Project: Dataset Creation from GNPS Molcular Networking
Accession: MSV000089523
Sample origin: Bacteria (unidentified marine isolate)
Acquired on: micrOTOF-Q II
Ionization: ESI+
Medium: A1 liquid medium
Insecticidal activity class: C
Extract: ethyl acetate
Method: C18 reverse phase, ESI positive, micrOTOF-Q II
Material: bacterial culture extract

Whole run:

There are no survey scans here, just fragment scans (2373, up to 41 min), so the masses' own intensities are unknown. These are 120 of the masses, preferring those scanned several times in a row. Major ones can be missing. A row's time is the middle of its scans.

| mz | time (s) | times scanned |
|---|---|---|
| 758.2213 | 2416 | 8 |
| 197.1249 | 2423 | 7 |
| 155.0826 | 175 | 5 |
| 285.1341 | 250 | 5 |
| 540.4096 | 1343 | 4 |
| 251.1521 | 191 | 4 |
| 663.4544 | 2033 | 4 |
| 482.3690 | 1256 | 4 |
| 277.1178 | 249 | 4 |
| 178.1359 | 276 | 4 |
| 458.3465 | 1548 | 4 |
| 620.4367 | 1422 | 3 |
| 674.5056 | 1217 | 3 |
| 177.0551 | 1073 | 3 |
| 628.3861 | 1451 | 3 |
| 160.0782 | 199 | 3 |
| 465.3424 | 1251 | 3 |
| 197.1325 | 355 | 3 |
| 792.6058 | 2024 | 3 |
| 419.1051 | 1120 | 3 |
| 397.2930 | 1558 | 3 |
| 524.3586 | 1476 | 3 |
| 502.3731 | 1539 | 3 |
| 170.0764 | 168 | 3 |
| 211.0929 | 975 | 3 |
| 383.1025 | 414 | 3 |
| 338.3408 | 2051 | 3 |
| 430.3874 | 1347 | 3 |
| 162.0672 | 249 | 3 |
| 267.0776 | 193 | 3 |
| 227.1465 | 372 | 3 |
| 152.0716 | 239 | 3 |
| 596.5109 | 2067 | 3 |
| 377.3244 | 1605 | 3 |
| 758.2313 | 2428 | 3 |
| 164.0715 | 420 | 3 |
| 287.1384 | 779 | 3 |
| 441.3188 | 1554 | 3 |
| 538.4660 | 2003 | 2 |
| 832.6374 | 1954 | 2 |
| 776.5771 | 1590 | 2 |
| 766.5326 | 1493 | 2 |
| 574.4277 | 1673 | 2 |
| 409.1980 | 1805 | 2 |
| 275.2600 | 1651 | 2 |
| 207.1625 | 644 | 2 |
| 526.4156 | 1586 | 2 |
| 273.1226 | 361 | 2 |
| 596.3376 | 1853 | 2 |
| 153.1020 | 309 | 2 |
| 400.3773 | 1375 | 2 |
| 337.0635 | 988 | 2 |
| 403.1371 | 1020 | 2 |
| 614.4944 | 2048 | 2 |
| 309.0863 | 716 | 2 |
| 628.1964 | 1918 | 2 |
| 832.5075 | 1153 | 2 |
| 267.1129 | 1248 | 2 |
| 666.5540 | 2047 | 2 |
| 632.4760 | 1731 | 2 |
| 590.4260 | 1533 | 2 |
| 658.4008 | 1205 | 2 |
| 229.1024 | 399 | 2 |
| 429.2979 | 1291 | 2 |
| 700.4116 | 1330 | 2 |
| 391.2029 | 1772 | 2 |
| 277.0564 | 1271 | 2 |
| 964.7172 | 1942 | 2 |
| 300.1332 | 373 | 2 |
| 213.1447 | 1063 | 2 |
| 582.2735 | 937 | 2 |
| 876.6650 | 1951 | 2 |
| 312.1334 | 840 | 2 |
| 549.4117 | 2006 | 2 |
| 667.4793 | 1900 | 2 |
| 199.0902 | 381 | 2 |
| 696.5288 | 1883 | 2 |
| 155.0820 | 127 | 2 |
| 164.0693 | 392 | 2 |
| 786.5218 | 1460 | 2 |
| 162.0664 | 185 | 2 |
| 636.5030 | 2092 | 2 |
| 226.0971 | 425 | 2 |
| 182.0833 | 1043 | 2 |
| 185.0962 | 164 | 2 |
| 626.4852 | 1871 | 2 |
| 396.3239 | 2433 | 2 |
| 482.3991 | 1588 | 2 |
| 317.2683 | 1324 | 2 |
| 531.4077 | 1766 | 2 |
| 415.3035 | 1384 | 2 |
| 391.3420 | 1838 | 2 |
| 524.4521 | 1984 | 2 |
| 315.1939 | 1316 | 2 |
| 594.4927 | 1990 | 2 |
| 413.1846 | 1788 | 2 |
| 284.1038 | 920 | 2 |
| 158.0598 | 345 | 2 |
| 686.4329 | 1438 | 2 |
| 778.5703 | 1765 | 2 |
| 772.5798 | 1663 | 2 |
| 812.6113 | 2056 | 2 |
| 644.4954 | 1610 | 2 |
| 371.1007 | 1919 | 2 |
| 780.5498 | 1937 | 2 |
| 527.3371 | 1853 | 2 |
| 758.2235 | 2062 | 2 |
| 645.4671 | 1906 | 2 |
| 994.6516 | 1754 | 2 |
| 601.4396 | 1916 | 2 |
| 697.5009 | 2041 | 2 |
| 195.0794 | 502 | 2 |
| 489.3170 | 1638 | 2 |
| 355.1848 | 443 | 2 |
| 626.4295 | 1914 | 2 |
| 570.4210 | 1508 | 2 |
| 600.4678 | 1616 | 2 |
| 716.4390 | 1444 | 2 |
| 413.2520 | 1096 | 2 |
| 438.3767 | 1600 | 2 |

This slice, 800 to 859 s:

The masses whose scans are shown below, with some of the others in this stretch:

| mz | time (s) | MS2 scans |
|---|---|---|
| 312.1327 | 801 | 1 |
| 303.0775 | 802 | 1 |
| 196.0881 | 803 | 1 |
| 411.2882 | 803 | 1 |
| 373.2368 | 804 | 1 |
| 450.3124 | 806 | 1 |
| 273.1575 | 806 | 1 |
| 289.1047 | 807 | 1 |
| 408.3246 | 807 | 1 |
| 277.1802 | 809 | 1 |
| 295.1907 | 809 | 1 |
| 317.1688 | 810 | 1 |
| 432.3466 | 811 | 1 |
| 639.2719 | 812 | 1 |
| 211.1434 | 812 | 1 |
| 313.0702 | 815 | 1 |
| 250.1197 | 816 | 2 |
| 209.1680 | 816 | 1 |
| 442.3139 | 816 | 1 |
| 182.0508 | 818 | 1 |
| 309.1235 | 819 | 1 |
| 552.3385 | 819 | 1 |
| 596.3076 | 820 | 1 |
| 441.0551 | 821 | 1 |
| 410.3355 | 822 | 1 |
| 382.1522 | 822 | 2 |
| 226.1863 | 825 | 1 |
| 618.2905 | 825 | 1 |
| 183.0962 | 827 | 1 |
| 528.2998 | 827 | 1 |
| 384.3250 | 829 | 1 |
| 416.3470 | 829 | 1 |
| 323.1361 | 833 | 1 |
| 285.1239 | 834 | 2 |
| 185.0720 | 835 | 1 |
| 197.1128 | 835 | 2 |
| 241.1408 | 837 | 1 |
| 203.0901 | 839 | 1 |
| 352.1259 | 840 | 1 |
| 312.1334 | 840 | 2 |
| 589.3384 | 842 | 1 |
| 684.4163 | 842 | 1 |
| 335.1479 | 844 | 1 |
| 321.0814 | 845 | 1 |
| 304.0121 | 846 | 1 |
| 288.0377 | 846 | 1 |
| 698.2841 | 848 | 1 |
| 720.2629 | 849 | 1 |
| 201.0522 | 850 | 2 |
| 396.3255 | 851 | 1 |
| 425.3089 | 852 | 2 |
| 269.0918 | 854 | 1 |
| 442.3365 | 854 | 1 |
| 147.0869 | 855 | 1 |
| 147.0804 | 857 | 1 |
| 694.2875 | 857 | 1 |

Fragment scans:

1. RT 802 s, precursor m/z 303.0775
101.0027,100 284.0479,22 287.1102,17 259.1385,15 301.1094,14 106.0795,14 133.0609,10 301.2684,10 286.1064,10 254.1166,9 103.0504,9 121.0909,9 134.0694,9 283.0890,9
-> Formula candidates: C15H12FN2O4+ 0.14.

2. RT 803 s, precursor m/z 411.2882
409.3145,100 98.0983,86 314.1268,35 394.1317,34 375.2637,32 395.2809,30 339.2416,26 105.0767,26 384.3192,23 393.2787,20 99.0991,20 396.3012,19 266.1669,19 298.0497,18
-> Precursor loses H2O to 393.2787, 2 H2O to 375.2637.

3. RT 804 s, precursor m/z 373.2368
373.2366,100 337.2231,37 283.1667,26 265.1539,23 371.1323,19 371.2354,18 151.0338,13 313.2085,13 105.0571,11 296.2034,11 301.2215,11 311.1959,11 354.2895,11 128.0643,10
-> Tentative composition C23H33O4+. This scan alone may not settle the call.

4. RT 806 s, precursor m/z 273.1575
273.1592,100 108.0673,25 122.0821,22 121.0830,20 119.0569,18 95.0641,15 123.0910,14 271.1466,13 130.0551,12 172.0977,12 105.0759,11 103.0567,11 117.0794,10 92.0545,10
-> Tentative composition C16H21N2O2+. This scan alone may not settle the call.

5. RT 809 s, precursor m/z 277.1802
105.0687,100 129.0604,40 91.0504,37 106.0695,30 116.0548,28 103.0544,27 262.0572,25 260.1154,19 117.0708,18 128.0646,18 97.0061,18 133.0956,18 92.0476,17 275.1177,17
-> Tentative composition C17H25O3+. Much of the strong signal is not assigned to this ion.

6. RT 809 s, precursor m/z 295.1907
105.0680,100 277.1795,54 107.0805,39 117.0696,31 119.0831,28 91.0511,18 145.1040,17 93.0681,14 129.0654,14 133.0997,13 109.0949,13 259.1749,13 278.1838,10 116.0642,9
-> Composition C17H27O4+; not identified further.
Peak formulas, by exact mass:
277.1795 C17H25O3+
133.0997 C10H13+
119.0831 C9H11+
117.0696 C9H9+
105.0680 C8H9+
93.0681 C7H9+

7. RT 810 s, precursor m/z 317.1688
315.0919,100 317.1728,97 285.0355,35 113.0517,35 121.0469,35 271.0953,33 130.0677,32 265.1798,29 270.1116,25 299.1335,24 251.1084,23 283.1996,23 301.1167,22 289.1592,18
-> Tentative composition C17H26NaO4+. Another ion of the same compound would help confirm this. Much of the strong signal is not assigned to this ion.

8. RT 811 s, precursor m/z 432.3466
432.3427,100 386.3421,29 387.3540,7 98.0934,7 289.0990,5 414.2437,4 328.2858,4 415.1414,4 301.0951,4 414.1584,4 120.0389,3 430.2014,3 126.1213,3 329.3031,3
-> Tentative composition C27H46NO3+.

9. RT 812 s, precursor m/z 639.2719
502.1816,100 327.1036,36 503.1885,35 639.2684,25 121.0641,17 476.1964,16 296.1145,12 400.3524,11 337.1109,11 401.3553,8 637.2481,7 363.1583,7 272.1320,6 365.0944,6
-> Tentative composition C37H39N2O8+.
Peak formulas, by exact mass:
639.2684 C37H39N2O8+ precursor
502.1816 C29H28NO7+
476.1964 C35H26NO+
363.1583 C23H23O4+
272.1320 C9H22NO8+
121.0641 C8H9O+

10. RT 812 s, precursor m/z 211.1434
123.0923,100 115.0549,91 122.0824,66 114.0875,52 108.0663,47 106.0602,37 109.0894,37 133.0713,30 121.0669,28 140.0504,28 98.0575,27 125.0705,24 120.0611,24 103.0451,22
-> Formula candidates: C11H19N2O2+ 0.24. Low-mass fragments fit 123.0923 C7H11N2+.

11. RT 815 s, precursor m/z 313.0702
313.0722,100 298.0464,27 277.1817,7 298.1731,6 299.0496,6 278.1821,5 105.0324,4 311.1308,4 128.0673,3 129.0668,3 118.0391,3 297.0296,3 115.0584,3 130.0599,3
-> Tentative composition C17H13O6+.

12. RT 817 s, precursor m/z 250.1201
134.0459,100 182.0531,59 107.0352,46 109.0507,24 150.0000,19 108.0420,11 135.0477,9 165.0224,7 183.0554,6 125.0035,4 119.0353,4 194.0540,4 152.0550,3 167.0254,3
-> Formula candidates: C12H16N3O3+ 0.25.

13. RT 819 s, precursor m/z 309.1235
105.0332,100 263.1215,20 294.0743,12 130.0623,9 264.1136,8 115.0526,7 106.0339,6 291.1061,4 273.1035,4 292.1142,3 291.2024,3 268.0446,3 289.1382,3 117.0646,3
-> Likely formula C18H16N2O3 ([M+H]+, ion C18H17N2O3+).
Peak formulas, by exact mass:
115.0526 C9H7+
105.0332 C7H5O+
Chance of each structure for C18H16N2O3 [M+H]+:
0.43 N-Benzoyl-L-Tryptophan, O=C(NC(Cc1c[nH]c2ccccc12)C(=O)O)c1ccccc1
0.57 not listed

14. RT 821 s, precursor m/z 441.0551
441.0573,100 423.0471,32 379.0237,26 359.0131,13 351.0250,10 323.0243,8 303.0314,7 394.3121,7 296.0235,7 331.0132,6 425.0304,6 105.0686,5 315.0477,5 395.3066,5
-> C18H12ClF3N4O4, seen as [M+H]+; assigned to Delafloxacin, Nc1nc(-n2cc(C(=O)O)c(=O)c3cc(F)c(N4CC(O)C4)c(Cl)c32)c(F)cc1F.
Peak formulas, by exact mass:
441.0573 C18H13ClF3N4O4+ precursor
423.0471 C18H11ClF3N4O3+
379.0237 C17H10ClF2N2O4+
105.0686 C8H9+
Chance of each structure for C18H12ClF3N4O4 [M+H]+:
1.00 Delafloxacin, Nc1nc(-n2cc(C(=O)O)c(=O)c3cc(F)c(N4CC(O)C4)c(Cl)c32)c(F)cc1F
0.00 not listed

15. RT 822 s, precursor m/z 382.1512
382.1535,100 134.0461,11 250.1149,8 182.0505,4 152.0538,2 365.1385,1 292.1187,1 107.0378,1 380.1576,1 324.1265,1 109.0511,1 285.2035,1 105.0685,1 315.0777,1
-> Tentatively CSc1nc(NCC=C(C)C)c2ncn(C3OC(CO)C(O)C3O)c2n1 (C16H23N5O4S, [M+H]+).
Peak formulas, by exact mass:
382.1535 C16H24N5O4S+ precursor
250.1149 C12H16N3O3+
134.0461 C5H4N5+
109.0511 C4H5N4+
105.0685 C8H9+
Chance of each structure for C16H23N5O4S [M+H]+:
0.69 CSc1nc(NCC=C(C)C)c2ncn(C3OC(CO)C(O)C3O)c2n1
0.31 not listed

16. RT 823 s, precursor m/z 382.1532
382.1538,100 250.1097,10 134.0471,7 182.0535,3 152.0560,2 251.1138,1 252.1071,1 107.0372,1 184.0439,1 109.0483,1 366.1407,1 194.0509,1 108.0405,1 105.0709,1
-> [M+H]+ of C16H23N5O4S, probably CSc1nc(NCC=C(C)C)c2ncn(C3OC(CO)C(O)C3O)c2n1. Likely class: Purine nucleosides.
Peak formulas, by exact mass:
382.1538 C16H24N5O4S+ precursor
182.0535 C7H8N3O3+
152.0560 C5H6N5O+
109.0483 C3H9O4+
Chance of each structure for C16H23N5O4S [M+H]+:
0.70 CSc1nc(NCC=C(C)C)c2ncn(C3OC(CO)C(O)C3O)c2n1
0.30 not listed

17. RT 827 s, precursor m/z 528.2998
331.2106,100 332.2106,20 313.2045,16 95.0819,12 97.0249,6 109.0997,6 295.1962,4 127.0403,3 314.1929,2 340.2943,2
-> Tentatively CC(C)CCCCCCCC(=O)OCC1OC(OC2OC(CO)C(O)C(O)C2O)C(O)C(O)C1O or a related isomer (C23H42O12, [M+NH4]+). Likely class: Saccharolipids.
Peak formulas, by exact mass:
331.2106 C17H31O6+
109.0997 C8H13+
Chance of each structure for C23H42O12 [M+NH4]+:
0.43 CC(C)CCCCCCCC(=O)OCC1OC(OC2OC(CO)C(O)C(O)C2O)C(O)C(O)C1O
0.57 not listed

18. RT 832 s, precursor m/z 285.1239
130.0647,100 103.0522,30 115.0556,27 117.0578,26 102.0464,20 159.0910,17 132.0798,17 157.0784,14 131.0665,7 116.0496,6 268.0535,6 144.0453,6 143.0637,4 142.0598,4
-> Likely formula C16H16N2O3 ([M+H]+, ion C16H17N2O3+).
Peak formulas, by exact mass:
159.0910 C10H11N2+
144.0453 C9H6NO+
132.0798 C9H10N+
130.0647 C9H8N+
116.0496 C8H6N+
103.0522 C8H7+

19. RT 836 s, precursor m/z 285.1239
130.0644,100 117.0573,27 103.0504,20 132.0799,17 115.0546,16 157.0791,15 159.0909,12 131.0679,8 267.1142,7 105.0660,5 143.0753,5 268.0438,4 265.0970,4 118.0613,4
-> Likely formula C16H16N2O3 ([M+H]+, ion C16H17N2O3+).
Peak formulas, by exact mass:
267.1142 C16H15N2O2+
159.0909 C10H11N2+
132.0799 C9H10N+
130.0644 C9H8N+
115.0546 C9H7+
105.0660 C3H9N2O2+
103.0504 C3H7N2O2+

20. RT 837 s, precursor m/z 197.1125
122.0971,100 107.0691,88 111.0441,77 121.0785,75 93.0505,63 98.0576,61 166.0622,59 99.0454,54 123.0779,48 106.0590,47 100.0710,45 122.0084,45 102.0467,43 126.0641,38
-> Low-mass fragments fit 122.0971 C8H12N+, 107.0691 C4H11O3+.

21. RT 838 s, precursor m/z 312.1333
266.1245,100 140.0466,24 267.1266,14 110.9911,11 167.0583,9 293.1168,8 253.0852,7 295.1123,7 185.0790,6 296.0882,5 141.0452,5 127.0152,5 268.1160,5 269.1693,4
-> Formula candidates: C17H18N3O3+ 0.87. The first would be C17H17N3O3 as [M+H]+. Assuming C17H18N3O3+: fragments: 266.1245 C16H16N3O+, 253.0852 C16H13O3+, 167.0583 C11H7N2+, 141.0452 C9H5N2+. Precursor loses CH2O2 to 266.1245.

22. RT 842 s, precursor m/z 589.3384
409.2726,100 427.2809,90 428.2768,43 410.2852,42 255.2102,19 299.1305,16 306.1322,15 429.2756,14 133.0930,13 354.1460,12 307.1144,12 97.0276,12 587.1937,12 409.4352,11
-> Precursor loses C6H10O5 to 427.2809, C6H12O6 to 409.2726.

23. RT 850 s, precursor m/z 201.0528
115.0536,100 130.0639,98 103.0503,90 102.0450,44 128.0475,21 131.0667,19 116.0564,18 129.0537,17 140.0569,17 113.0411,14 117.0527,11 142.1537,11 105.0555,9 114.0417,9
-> No annotation.

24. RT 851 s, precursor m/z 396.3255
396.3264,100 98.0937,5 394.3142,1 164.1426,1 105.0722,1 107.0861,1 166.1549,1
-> Composition C27H42NO+; not identified further. This scan alone may not settle the call.

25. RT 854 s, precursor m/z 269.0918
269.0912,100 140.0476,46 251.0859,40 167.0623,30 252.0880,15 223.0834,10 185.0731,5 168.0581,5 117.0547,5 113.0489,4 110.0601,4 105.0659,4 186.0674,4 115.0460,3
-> Likely formula C15H12N2O3 ([M+H]+, ion C15H13N2O3+).

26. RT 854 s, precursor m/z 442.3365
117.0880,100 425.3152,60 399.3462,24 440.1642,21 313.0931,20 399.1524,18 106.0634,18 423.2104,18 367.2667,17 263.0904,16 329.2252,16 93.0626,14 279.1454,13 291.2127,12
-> Tentative composition C21H48NO8+. This scan alone may not settle the call. Much of the strong signal is not assigned to this ion.

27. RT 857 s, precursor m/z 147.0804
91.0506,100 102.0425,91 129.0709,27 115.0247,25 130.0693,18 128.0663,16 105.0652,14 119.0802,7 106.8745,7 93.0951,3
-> Likely formula C10H10O ([M+H]+, ion C10H11O+). Much of the strong signal is not assigned to this ion.

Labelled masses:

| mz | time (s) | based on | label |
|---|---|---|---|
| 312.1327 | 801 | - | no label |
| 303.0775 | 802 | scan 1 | no label |
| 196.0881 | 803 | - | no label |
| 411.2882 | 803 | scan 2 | no label |
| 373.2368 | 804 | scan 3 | tentatively C23H33O4+ |
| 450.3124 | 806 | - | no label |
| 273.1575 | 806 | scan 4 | tentatively C16H21N2O2+ |
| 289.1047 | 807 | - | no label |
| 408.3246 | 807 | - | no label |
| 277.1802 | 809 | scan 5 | tentatively C17H25O3+ (the spectrum may be mixed) |
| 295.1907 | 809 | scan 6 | C17H27O4+ |
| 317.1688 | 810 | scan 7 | tentatively C17H26NaO4+ (the spectrum may be mixed) |
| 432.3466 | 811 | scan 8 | tentatively C27H46NO3+ |
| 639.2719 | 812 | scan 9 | tentatively C37H39N2O8+ |
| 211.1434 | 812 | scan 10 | no label |
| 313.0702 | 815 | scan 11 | tentatively C17H13O6+ |
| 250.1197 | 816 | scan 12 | no label |
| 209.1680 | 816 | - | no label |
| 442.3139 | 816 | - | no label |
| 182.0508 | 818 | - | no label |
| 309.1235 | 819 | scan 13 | probably C18H16N2O3 [M+H]+ |
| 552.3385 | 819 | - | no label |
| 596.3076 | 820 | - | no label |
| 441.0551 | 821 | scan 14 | Delafloxacin, C18H12ClF3N4O4 [M+H]+ |
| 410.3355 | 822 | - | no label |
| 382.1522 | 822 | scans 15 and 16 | likely CSc1nc(NCC=C(C)C)c2ncn(C3OC(CO)C(O)C3O)c2n1, C16H23N5O4S [M+H]+ |
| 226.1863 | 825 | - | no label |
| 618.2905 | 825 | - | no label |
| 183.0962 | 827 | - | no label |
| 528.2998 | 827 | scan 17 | tentatively CC(C)CCCCCCCC(=O)OCC1OC(OC2OC(CO)C(O)C(O)C2O)C(O)C(O)C1O or an isomer, C23H42O12 [M+NH4]+ |
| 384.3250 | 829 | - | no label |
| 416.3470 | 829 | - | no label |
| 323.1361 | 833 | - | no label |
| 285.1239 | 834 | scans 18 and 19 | probably C16H16N2O3 [M+H]+ |
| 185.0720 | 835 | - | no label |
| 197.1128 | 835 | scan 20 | no label |
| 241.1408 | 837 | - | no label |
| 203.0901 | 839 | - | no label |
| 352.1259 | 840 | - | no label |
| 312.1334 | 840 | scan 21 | no label |
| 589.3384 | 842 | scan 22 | no label |
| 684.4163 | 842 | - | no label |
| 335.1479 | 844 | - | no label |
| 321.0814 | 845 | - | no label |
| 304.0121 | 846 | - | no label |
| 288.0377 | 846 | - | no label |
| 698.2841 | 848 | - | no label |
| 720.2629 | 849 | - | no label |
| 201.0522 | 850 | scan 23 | no label |
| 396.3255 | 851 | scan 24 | probably C27H42NO+ |
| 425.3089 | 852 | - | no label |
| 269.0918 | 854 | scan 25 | probably C15H12N2O3 [M+H]+ |
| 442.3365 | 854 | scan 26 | tentatively C21H48NO8+ (the spectrum may be mixed) |
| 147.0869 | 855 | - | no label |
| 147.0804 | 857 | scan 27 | probably C10H10O [M+H]+ (the spectrum may be mixed) |
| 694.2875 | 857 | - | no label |